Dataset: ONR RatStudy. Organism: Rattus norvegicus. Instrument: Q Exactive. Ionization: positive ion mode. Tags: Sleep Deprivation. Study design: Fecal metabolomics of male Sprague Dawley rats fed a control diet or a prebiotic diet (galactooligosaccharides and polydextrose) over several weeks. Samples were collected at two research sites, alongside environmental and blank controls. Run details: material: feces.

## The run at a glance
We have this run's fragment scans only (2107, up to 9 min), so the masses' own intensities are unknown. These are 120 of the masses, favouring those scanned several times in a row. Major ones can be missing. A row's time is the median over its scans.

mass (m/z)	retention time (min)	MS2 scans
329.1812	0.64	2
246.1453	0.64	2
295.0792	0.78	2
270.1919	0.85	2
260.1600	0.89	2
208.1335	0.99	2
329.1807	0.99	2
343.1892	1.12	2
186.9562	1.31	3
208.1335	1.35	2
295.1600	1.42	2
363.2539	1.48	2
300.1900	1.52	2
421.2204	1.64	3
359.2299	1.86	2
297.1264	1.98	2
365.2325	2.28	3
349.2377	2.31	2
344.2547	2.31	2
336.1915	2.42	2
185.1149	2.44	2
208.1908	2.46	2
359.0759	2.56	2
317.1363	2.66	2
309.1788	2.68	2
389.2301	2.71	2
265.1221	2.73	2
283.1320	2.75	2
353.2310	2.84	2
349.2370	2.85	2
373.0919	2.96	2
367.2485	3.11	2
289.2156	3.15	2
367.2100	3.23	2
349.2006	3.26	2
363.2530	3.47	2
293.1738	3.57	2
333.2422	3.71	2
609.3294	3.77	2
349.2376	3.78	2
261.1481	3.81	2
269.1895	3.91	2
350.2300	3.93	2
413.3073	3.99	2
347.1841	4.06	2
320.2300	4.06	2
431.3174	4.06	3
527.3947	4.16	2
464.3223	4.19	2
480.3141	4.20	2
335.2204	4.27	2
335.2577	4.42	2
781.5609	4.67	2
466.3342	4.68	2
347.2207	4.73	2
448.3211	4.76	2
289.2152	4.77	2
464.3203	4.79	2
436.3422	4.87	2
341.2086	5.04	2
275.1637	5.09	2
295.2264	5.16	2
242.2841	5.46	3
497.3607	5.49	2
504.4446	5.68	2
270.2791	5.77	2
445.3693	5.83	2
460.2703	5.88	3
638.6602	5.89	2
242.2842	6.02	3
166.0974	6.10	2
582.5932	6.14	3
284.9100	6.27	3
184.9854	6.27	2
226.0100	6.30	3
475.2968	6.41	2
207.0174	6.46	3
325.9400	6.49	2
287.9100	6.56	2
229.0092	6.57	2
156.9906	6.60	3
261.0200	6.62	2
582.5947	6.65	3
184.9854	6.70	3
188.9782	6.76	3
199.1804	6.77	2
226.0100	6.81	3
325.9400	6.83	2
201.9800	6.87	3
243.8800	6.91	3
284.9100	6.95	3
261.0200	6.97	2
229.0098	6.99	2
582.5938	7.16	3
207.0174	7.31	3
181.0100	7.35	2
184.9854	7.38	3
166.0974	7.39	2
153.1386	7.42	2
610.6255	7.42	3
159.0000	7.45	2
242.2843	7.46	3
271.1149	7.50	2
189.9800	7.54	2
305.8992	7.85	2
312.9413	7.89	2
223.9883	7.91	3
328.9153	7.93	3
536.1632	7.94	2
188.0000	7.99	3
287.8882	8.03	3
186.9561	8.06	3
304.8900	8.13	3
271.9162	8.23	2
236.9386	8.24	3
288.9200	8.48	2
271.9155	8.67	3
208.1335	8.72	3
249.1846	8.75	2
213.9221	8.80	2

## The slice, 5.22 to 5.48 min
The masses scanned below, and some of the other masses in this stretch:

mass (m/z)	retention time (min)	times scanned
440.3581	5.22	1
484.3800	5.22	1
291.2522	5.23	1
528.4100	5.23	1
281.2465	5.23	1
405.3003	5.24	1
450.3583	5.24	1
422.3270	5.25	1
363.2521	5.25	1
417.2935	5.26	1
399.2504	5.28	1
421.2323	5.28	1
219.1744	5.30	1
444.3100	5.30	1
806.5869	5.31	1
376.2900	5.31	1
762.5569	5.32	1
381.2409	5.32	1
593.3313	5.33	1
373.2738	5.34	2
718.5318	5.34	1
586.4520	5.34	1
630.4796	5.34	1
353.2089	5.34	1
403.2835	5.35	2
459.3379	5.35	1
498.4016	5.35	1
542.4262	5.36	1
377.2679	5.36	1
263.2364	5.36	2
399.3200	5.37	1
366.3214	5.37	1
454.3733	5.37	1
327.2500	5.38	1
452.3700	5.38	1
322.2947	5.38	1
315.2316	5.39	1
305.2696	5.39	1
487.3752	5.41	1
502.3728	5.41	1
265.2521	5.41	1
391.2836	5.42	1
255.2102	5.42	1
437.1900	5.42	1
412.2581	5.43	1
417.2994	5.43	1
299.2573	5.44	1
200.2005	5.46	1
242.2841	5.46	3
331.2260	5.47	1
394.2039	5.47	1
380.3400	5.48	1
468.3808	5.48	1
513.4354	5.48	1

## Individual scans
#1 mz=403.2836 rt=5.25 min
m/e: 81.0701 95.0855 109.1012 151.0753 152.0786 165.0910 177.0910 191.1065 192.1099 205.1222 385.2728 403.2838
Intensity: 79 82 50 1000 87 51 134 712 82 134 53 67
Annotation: Ion formula C25H39O4+; adduct and structure open.
Assigned peaks: 403.2838 precursor; 385.2728 C25H37O3+ (loss of H2O); 205.1222 C13H17O2+; 191.1065 C12H15O2+; 177.0910 C11H13O2+; 165.0910 C10H13O2+; 151.0753 C9H11O2+; 109.1012 C8H13+; 95.0855 C7H11+; 81.0701 C6H9+

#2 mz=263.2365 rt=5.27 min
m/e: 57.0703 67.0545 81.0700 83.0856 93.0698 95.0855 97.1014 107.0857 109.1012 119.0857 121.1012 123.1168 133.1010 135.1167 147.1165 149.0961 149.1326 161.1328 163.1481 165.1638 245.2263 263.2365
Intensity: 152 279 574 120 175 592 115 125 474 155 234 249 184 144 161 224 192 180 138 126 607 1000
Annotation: Ion formula C18H31O+; adduct and structure open. Class: Fatty Acyls.
Assigned peaks: 263.2365 precursor; 245.2263 C18H29+ (loss of H2O); 165.1638 C12H21+ (loss of C6H10O); 163.1481 C12H19+; 161.1328 C12H17+; 149.1326 C11H17+; 149.0961 C10H13O+; 147.1165 C11H15+; 135.1167 C10H15+; 133.1010 C10H13+; 123.1168 C9H15+; 121.1012 C9H13+; 119.0857 C9H11+; 109.1012 C8H13+; 107.0857 C8H11+; 97.1014 C7H13+; 95.0855 C7H11+; 93.0698 C7H9+; 83.0856 C6H11+; 81.0700 C6H9+; 67.0545 C5H7+; 57.0703 C4H9+

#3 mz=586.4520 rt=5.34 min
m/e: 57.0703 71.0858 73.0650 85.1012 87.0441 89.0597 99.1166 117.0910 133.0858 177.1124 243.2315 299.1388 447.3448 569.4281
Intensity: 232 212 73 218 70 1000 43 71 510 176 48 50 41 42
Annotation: Tentatively CCCCCCCCCCCOCCOCCOCCOCCOCCOCCOCCOCCOCCO or a related isomer (C29H60O10, [M+NH4]+). Class: Organooxygen compounds.
Assigned peaks: 569.4281 C29H61O10+ (loss of NH3); 243.2315 C15H31O2+; 177.1124 C8H17O4+; 133.0858 C6H13O3+; 117.0910 C6H13O2+; 99.1166 C7H15+; 89.0597 C4H9O2+; 87.0441 C4H7O2+; 85.1012 C6H13+; 73.0650 C4H9O+; 71.0858 C5H11+; 57.0703 C4H9+

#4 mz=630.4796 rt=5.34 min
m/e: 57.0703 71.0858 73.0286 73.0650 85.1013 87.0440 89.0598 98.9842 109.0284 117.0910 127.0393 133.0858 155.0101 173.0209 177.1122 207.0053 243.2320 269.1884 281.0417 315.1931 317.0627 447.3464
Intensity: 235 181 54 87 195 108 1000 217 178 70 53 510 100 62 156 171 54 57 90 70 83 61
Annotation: Tentatively CCCCCCCCCCCOCCOCCOCCOCCOCCOCCOCCOCCOCCOCCO or a related isomer (C31H64O11, [M+NH4]+). Class: Organooxygen compounds.
Assigned peaks: 269.1884 C19H25O+; 243.2320 C15H31O2+; 177.1122 C8H17O4+; 133.0858 C6H13O3+; 127.0393 C6H7O3+; 117.0910 C6H13O2+; 109.0284 C6H5O2+; 89.0598 C4H9O2+; 87.0440 C4H7O2+; 85.1013 C6H13+; 73.0650 C4H9O+; 73.0286 C3H5O2+; 71.0858 C5H11+; 57.0703 C4H9+

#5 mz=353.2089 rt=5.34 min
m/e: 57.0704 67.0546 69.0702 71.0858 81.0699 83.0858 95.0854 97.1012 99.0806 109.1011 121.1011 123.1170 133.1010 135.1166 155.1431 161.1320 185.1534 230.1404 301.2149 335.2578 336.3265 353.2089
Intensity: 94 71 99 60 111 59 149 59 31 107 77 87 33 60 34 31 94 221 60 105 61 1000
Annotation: Ion formula probably C21H30NaO3+.
Assigned peaks: 353.2089 precursor; 185.1534 C11H21O2+; 161.1320 C12H17+; 155.1431 C10H19O+; 135.1166 C10H15+; 133.1010 C10H13+; 123.1170 C9H15+; 121.1011 C9H13+; 109.1011 C8H13+; 99.0806 C6H11O+; 97.1012 C7H13+; 95.0854 C7H11+; 83.0858 C6H11+; 81.0699 C6H9+; 71.0858 C5H11+; 69.0702 C5H9+; 67.0546 C5H7+; 57.0704 C4H9+

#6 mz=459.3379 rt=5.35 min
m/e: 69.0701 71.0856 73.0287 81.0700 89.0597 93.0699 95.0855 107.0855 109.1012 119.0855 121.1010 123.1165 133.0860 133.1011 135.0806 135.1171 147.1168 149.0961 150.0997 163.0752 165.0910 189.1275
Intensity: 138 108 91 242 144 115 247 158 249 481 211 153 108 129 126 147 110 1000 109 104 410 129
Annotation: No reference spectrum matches. No confident formula. Fragments with one fitting formula: 147.1168 C11H15+, 135.1171 C10H15+, 133.1011 C10H13+, 123.1165 C9H15+, 121.1010 C9H13+, 119.0855 C9H11+, 109.1012 C8H13+, 107.0855 C8H11+, 95.0855 C7H11+, 93.0699 C7H9+, 89.0597 C4H9O2+, 81.0700 C6H9+, 73.0287 C3H5O2+, 71.0856 C5H11+, 69.0701 C5H9+.

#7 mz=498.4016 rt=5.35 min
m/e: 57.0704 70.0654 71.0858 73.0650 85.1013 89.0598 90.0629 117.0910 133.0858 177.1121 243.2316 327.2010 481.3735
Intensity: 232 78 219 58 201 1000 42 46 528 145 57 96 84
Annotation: Tentatively CCCCCCCCCCCOCCOCCOCCOCCOCCOCCOCCO or a related isomer (C25H52O8, [M+NH4]+). Class: Organooxygen compounds.
Assigned peaks: 481.3735 C25H53O8+ (loss of NH3); 327.2010 C14H31O8+; 243.2316 C15H31O2+; 177.1121 C8H17O4+; 133.0858 C6H13O3+; 117.0910 C6H13O2+; 89.0598 C4H9O2+; 85.1013 C6H13+; 73.0650 C4H9O+; 71.0858 C5H11+; 57.0704 C4H9+

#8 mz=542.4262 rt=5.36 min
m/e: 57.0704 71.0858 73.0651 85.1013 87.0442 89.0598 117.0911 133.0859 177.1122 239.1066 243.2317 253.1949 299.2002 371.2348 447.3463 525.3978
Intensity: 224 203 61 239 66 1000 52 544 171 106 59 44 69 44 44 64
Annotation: Tentatively CCCCCCCCCCCOCCOCCOCCOCCOCCOCCOCCOCCO or a related isomer (C27H56O9, [M+NH4]+). Class: Organooxygen compounds.
Assigned peaks: 525.3978 C27H57O9+ (loss of NH3); 253.1949 C19H25+; 243.2317 C15H31O2+; 177.1122 C8H17O4+; 133.0859 C6H13O3+; 117.0911 C6H13O2+; 89.0598 C4H9O2+; 87.0442 C4H7O2+; 85.1013 C6H13+; 73.0651 C4H9O+; 71.0858 C5H11+; 57.0704 C4H9+

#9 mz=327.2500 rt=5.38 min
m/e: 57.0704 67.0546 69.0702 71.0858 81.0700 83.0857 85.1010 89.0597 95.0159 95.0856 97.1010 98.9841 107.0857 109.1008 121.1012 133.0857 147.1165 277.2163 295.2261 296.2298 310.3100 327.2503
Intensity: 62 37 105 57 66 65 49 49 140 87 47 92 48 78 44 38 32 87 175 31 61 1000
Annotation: Ion formula probably C19H35O4+. This scan alone may not settle the call.
Assigned peaks: 327.2503 precursor; 295.2261 C18H31O3+ (loss of CH4O); 277.2163 C18H29O2+; 147.1165 C11H15+; 121.1012 C9H13+; 109.1008 C8H13+; 107.0857 C8H11+; 97.1010 C7H13+; 95.0856 C7H11+; 85.1010 C6H13+; 83.0857 C6H11+; 81.0700 C6H9+; 71.0858 C5H11+; 69.0702 C5H9+; 67.0546 C5H7+; 57.0704 C4H9+

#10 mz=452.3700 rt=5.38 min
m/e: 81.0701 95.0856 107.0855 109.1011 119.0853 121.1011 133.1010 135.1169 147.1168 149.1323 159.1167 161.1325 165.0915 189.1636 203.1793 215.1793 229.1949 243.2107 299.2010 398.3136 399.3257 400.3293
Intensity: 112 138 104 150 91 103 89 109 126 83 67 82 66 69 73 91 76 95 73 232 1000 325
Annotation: Likely formula C27H46O4 ([M+NH4]+, ion C27H50NO4+). Class: Steroids and steroid derivatives.
Candidates for C27H46O4 [M+NH4]+, with the chance of each: 3beta,7beta-Dihydroxy-5beta-cholestan-26-oic acid, CC(CCCC(C)C1CCC2C3C(O)CC4CC(O)CCC4(C)C3CCC12C)C(=O)O: 0.29; 3beta,12alpha-Dihydroxy-5beta-cholestan-26-oic acid, CC(CCCC(C)C1CCC2C3CCC4CC(O)CCC4(C)C3CC(O)C12C)C(=O)O: 0.10; other: 0.61
Assigned peaks: 399.3257 C27H43O2+ (loss of 2 H2O + NH3); 243.2107 C18H27+; 229.1949 C17H25+; 215.1793 C16H23+; 203.1793 C15H23+; 189.1636 C14H21+; 165.0915 C10H13O2+; 161.1325 C12H17+; 159.1167 C12H15+; 149.1323 C11H17+; 147.1168 C11H15+; 135.1169 C10H15+; 133.1010 C10H13+; 121.1011 C9H13+; 119.0853 C9H11+; 109.1011 C8H13+; 107.0855 C8H11+; 95.0856 C7H11+; 81.0701 C6H9+

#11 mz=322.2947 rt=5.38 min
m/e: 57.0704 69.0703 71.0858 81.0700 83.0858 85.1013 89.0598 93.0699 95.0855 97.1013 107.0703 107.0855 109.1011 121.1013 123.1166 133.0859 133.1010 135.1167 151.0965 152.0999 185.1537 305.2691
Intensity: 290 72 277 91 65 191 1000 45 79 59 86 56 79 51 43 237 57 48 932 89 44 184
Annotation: [M+NH4]+ of C17H36O4; probably 2-[2-(2-undecoxyethoxy)ethoxy]ethanol, CCCCCCCCCCCOCCOCCOCCO or a near isomer. Class: Organooxygen compounds.
Assigned peaks: 305.2691 C17H37O4+ (loss of NH3); 151.0965 C6H15O4+; 135.1167 C10H15+; 133.1010 C10H13+; 123.1166 C9H15+; 121.1013 C9H13+; 109.1011 C8H13+; 107.0855 C8H11+; 107.0703 C4H11O3+; 97.1013 C7H13+; 95.0855 C7H11+; 93.0699 C7H9+; 85.1013 C6H13+; 83.0858 C6H11+; 81.0700 C6H9+; 71.0858 C5H11+; 69.0703 C5H9+; 57.0704 C4H9+

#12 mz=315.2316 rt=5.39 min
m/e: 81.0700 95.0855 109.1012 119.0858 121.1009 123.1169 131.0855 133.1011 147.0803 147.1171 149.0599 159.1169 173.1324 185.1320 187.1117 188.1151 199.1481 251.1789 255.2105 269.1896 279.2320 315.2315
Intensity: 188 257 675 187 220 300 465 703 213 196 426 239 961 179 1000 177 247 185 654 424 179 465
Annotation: Tentatively Methyl dehydroabietate, COC(=O)C1(C)CCCC2(C)c3ccc(C(C)C)cc3CCC12 or a related isomer (C21H30O2, [M+H]+). Class: Prenol lipids.
Candidates for C21H30O2 [M+H]+, with the chance of each: Methyl dehydroabietate, COC(=O)C1(C)CCCC2(C)c3ccc(C(C)C)cc3CCC12: 0.38; other: 0.62
Assigned peaks: 315.2315 precursor; 269.1896 C19H25O+ (loss of C2H6O); 255.2105 C19H27+ (loss of C2H4O2); 251.1789 C19H23+; 199.1481 C15H19+; 187.1117 C13H15O+; 185.1320 C14H17+; 173.1324 C13H17+; 159.1169 C12H15+; 149.0599 C9H9O2+; 147.1171 C11H15+; 147.0803 C10H11O+; 133.1011 C10H13+; 131.0855 C10H11+; 123.1169 C9H15+; 121.1009 C9H13+; 119.0858 C9H11+; 109.1012 C8H13+; 95.0855 C7H11+; 81.0700 C6H9+

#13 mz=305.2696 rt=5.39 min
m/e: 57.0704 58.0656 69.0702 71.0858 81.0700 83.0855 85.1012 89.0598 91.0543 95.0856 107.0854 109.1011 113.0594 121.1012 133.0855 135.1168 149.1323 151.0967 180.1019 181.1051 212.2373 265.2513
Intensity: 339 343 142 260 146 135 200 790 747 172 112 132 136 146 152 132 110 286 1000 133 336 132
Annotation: Comes out with scan 11, and the two masses fit one molecule, C17H36O4, as [M+NH4]+ there and [M+H]+ here. So this ion is probably C17H37O4+.
Candidates for C17H36O4 [M+H]+, with the chance of each: 2-[2-(2-undecoxyethoxy)ethoxy]ethanol, CCCCCCCCCCCOCCOCCOCCO: 0.49; 2-[2-[2-(2-methyldecoxy)ethoxy]ethoxy]ethanol, CCCCCCCCC(C)COCCOCCOCCO: 0.03; other: 0.48
Assigned peaks: 151.0967 C6H15O4+; 149.1323 C11H17+; 135.1168 C10H15+; 121.1012 C9H13+; 113.0594 C6H9O2+; 109.1011 C8H13+; 107.0854 C8H11+; 95.0856 C7H11+; 91.0543 C7H7+; 85.1012 C6H13+; 83.0855 C6H11+; 81.0700 C6H9+; 71.0858 C5H11+; 69.0702 C5H9+; 57.0704 C4H9+

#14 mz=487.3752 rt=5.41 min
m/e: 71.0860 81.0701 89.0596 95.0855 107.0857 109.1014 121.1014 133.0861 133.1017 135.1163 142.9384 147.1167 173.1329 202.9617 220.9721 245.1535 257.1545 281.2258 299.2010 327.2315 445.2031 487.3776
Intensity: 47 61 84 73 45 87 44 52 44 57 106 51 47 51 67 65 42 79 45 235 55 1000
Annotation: Ion formula probably C31H51O4+. This scan alone may not settle the call.
Assigned peaks: 487.3776 precursor; 327.2315 C22H31O2+; 299.2010 C20H27O2+; 281.2258 C21H29+; 257.1545 C17H21O2+; 245.1535 C16H21O2+; 173.1329 C13H17+; 147.1167 C11H15+; 135.1163 C10H15+; 133.1017 C10H13+; 121.1014 C9H13+; 109.1014 C8H13+; 107.0857 C8H11+; 95.0855 C7H11+; 81.0701 C6H9+; 71.0860 C5H11+

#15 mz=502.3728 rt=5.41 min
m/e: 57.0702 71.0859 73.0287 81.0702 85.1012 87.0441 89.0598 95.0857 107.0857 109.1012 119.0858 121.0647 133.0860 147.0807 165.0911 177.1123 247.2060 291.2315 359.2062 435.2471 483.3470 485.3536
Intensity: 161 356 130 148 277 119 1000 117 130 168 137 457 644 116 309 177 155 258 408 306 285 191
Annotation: Likely formula C27H48O7 ([M+NH4]+, ion C27H52NO7+). Class: Benzene and substituted derivatives.
Candidates for C27H48O7 [M+NH4]+, with the chance of each: CCCCCCC(C)(C)c1ccc(OCCOCCOCCOCCOCCOCCO)cc1: 0.21; CCCCCCCCCc1ccc(OCCOCCOCCOCCOCCOCCO)cc1: 0.14; other: 0.65
Assigned peaks: 359.2062 C18H31O7+; 247.2060 C17H27O+; 165.0911 C10H13O2+; 147.0807 C10H11O+; 121.0647 C8H9O+; 119.0858 C9H11+; 109.1012 C8H13+; 107.0857 C8H11+; 95.0857 C7H11+; 87.0441 C4H7O2+; 85.1012 C6H13+; 81.0702 C6H9+; 73.0287 C3H5O2+; 71.0859 C5H11+; 57.0702 C4H9+

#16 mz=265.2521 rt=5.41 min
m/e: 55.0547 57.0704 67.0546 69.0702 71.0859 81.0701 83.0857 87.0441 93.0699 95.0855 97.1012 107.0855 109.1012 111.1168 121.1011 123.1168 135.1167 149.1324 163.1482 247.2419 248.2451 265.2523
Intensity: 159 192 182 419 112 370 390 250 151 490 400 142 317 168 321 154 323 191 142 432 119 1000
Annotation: Ion formula C18H33O+; adduct and structure open. Class: Fatty Acyls.
Assigned peaks: 265.2523 precursor; 247.2419 C18H31+ (loss of H2O); 163.1482 C12H19+; 149.1324 C11H17+; 135.1167 C10H15+; 123.1168 C9H15+; 121.1011 C9H13+; 111.1168 C8H15+; 109.1012 C8H13+; 107.0855 C8H11+; 97.1012 C7H13+; 95.0855 C7H11+; 93.0699 C7H9+; 83.0857 C6H11+; 81.0701 C6H9+; 71.0859 C5H11+; 69.0702 C5H9+; 67.0546 C5H7+; 57.0704 C4H9+; 55.0547 C4H7+

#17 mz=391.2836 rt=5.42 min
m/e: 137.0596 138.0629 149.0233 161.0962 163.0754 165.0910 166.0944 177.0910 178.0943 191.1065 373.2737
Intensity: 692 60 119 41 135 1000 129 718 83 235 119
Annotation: Ion formula C24H39O4+; adduct and structure open. Another ion of the same compound would help confirm this.
Assigned peaks: 373.2737 C24H37O3+ (loss of H2O); 191.1065 C12H15O2+; 177.0910 C11H13O2+; 165.0910 C10H13O2+; 163.0754 C10H11O2+; 161.0962 C11H13O+; 149.0233 C8H5O3+; 137.0596 C8H9O2+

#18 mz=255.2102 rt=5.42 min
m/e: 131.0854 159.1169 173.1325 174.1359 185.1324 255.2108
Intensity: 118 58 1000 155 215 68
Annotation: Ion formula C19H27+; adduct and structure open.
Candidates, with the chance of each: 18-Norabieta-8,11,13-trien-4-ol, CC(C)c1ccc2c(c1)CCC1C(C)(O)CCCC21C as [M+H-H2O]+: 0.38; C=C1CCCC2(C)c3ccc(C(C)C)cc3CCC12 as [M+H]+: 0.17; CC1=CCC2(C)c3ccc(C(C)C)cc3CCC2C1 as [M+H]+: 0.04; other: 0.41
Assigned peaks: 255.2108 precursor; 185.1324 C14H17+ (loss of C5H10); 173.1325 C13H17+ (loss of C6H10); 159.1169 C12H15+ (loss of C7H12); 131.0854 C10H11+

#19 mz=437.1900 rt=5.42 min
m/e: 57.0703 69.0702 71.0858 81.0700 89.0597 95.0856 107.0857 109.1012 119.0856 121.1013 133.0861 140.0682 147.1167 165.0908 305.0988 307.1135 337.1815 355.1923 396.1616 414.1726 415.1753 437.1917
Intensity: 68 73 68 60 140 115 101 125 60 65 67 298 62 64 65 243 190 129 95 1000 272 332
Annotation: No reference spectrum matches. No confident formula. Fragments with one fitting formula: 147.1167 C11H15+, 121.1013 C9H13+, 119.0856 C9H11+, 109.1012 C8H13+, 107.0857 C8H11+, 95.0856 C7H11+, 89.0597 C4H9O2+, 81.0700 C6H9+, 71.0858 C5H11+, 69.0702 C5H9+, 57.0703 C4H9+.

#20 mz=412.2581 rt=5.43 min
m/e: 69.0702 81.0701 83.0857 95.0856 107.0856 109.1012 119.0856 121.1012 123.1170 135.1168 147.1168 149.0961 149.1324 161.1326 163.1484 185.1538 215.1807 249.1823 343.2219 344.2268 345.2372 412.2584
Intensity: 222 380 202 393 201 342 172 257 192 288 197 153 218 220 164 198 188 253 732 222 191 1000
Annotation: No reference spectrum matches. No confident formula. Fragments with one fitting formula: 163.1484 C12H19+, 161.1326 C12H17+, 149.1324 C11H17+, 147.1168 C11H15+, 135.1168 C10H15+, 123.1170 C9H15+, 121.1012 C9H13+, 119.0856 C9H11+, 109.1012 C8H13+, 107.0856 C8H11+, 95.0856 C7H11+, 83.0857 C6H11+, 81.0701 C6H9+, 69.0702 C5H9+.

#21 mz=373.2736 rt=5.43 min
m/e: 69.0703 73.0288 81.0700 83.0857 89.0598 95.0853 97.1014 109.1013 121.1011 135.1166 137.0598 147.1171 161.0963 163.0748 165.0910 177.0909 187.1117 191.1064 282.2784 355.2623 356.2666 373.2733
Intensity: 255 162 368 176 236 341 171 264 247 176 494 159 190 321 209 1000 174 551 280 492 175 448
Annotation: Ion formula C24H37O3+; adduct and structure open.
Assigned peaks: 373.2733 precursor; 355.2623 C24H35O2+ (loss of H2O); 191.1064 C12H15O2+; 187.1117 C13H15O+; 177.0909 C11H13O2+; 165.0910 C10H13O2+; 163.0748 C10H11O2+; 161.0963 C11H13O+; 147.1171 C11H15+; 137.0598 C8H9O2+; 135.1166 C10H15+; 121.1011 C9H13+; 109.1013 C8H13+; 97.1014 C7H13+; 95.0853 C7H11+; 83.0857 C6H11+; 81.0700 C6H9+; 73.0288 C3H5O2+; 69.0703 C5H9+

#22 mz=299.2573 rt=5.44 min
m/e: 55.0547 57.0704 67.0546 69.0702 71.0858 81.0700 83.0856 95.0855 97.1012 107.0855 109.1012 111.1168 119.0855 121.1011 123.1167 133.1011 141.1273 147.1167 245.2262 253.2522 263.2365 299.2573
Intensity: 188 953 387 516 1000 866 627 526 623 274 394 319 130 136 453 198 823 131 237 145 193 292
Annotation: Ion formula C18H35O3+; adduct and structure open. Class: Fatty Acyls.
Assigned peaks: 299.2573 precursor; 263.2365 C18H31O+ (loss of 2 H2O); 253.2522 C17H33O+ (loss of CH2O2); 245.2262 C18H29+ (loss of 3 H2O); 147.1167 C11H15+; 141.1273 C9H17O+; 133.1011 C10H13+; 123.1167 C9H15+; 121.1011 C9H13+; 119.0855 C9H11+; 111.1168 C8H15+; 109.1012 C8H13+; 107.0855 C8H11+; 97.1012 C7H13+; 95.0855 C7H11+; 83.0856 C6H11+; 81.0700 C6H9+; 71.0858 C5H11+; 69.0702 C5H9+; 67.0546 C5H7+; 57.0704 C4H9+; 55.0547 C4H7+

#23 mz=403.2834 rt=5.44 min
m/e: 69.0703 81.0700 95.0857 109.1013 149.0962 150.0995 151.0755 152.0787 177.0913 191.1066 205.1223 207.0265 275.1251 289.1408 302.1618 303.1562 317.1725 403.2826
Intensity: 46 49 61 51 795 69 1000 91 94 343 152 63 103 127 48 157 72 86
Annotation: Ion formula probably C25H39O4+.
Assigned peaks: 403.2826 precursor; 317.1725 C19H25O4+ (loss of C6H14); 205.1223 C13H17O2+; 191.1066 C12H15O2+; 177.0913 C11H13O2+; 151.0755 C9H11O2+; 149.0962 C10H13O+; 109.1013 C8H13+; 95.0857 C7H11+; 81.0700 C6H9+; 69.0703 C5H9+

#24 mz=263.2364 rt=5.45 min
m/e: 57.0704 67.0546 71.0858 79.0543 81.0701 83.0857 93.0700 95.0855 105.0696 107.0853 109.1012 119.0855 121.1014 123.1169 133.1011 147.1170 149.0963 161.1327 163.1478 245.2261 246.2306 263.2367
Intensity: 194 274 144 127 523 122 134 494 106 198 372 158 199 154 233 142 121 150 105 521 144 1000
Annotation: Ion formula C18H31O+; adduct and structure open. Class: Fatty Acyls.
Assigned peaks: 263.2367 precursor; 245.2261 C18H29+ (loss of H2O); 163.1478 C12H19+; 161.1327 C12H17+; 149.0963 C10H13O+; 147.1170 C11H15+; 133.1011 C10H13+; 123.1169 C9H15+; 121.1014 C9H13+; 119.0855 C9H11+; 109.1012 C8H13+; 107.0853 C8H11+; 105.0696 C8H9+; 95.0855 C7H11+; 93.0700 C7H9+; 83.0857 C6H11+; 81.0701 C6H9+; 79.0543 C6H7+; 71.0858 C5H11+; 67.0546 C5H7+; 57.0704 C4H9+

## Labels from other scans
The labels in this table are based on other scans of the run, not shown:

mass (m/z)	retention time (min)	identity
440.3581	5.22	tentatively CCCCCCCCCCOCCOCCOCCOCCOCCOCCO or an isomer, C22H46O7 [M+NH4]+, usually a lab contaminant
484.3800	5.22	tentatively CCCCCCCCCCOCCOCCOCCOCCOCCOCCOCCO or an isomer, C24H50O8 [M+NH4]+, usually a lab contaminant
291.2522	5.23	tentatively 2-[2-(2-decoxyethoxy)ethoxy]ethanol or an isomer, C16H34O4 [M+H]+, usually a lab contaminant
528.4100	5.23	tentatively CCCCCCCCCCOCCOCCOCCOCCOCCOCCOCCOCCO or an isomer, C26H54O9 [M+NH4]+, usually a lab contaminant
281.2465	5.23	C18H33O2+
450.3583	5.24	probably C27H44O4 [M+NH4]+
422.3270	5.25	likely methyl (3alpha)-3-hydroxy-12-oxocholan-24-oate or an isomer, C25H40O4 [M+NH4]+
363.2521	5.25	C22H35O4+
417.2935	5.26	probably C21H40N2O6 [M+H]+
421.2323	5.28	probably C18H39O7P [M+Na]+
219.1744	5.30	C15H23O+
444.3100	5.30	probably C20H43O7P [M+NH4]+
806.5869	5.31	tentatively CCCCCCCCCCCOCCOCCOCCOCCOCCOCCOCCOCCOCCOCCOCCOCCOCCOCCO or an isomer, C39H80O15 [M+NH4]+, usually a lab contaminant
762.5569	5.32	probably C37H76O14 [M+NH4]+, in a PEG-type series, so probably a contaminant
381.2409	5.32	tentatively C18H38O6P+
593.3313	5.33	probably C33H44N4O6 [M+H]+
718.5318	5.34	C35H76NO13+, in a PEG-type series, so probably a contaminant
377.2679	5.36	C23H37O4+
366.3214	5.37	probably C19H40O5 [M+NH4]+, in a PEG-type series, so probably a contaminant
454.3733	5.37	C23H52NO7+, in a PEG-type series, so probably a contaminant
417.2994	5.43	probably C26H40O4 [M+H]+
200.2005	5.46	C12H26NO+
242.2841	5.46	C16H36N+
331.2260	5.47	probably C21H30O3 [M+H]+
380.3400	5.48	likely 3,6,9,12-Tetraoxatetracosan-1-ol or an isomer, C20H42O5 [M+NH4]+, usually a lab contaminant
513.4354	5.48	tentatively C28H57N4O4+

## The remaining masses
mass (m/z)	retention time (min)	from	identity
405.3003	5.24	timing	probably [M+H]+ of the molecule that gives 422.3270 (C25H40O4)
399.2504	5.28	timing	probably [M+H]+ of the molecule that gives 421.2323 (C18H39O7P)
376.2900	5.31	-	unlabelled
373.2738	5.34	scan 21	C24H37O3+
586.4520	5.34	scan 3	tentatively CCCCCCCCCCCOCCOCCOCCOCCOCCOCCOCCOCCOCCO or an isomer, C29H60O10 [M+NH4]+, usually a lab contaminant
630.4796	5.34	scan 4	tentatively CCCCCCCCCCCOCCOCCOCCOCCOCCOCCOCCOCCOCCOCCO or an isomer, C31H64O11 [M+NH4]+, usually a lab contaminant
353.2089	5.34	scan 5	tentatively C21H30NaO3+
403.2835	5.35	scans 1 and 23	C25H39O4+
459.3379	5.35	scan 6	unlabelled
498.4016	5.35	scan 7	tentatively CCCCCCCCCCCOCCOCCOCCOCCOCCOCCOCCO or an isomer, C25H52O8 [M+NH4]+, usually a lab contaminant
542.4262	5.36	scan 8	tentatively CCCCCCCCCCCOCCOCCOCCOCCOCCOCCOCCOCCO or an isomer, C27H56O9 [M+NH4]+, usually a lab contaminant
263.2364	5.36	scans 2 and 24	C18H31O+
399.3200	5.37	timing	probably [M+H-2H2O]+ of the molecule that gives 452.3700 (C27H46O4)
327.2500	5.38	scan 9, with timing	tentatively C19H35O4+, though it may just be [M+Na]+ of the molecule that gives 322.2947 (likely 2-[2-(2-undecoxyethoxy)ethoxy]ethanol or an isomer), usually a lab contaminant
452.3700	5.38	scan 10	probably C27H46O4 [M+NH4]+
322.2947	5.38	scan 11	likely 2-[2-(2-undecoxyethoxy)ethoxy]ethanol or an isomer, C17H36O4 [M+NH4]+, usually a lab contaminant
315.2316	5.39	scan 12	tentatively Methyl dehydroabietate or an isomer, C21H30O2 [M+H]+
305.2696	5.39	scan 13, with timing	probably [M+H]+ of the molecule that gives 322.2947 (likely 2-[2-(2-undecoxyethoxy)ethoxy]ethanol or an isomer), usually a lab contaminant
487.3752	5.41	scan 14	tentatively C31H51O4+
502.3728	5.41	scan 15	probably C27H48O7 [M+NH4]+
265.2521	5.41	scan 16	C18H33O+
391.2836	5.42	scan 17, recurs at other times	probably C24H39O4+ (perhaps background, or a peak's tail)
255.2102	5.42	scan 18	C19H27+
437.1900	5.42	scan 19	unlabelled
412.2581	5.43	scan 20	unlabelled
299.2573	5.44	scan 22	C18H35O3+
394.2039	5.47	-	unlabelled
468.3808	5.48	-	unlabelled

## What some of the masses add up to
- At 5.25 min, 2 masses probably come from one molecule, likely methyl (3alpha)-3-hydroxy-12-oxocholan-24-oate or an isomer (C25H40O4): 422.3270 [M+NH4]+ and 405.3003 [M+H]+.
- At 5.28 min, 2 masses probably come from one molecule, C18H39O7P: 421.2323 [M+Na]+ and 399.2504 [M+H]+.
- At 5.38 min, 2 masses probably come from one molecule, C27H46O4: 452.3700 [M+NH4]+ and 399.3200 [M+H-2H2O]+.
- At 5.38 min, 2 masses probably come from one molecule, likely 2-[2-(2-undecoxyethoxy)ethoxy]ethanol or an isomer (C17H36O4), usually a lab contaminant: 322.2947 [M+NH4]+ and 305.2696 [M+H]+.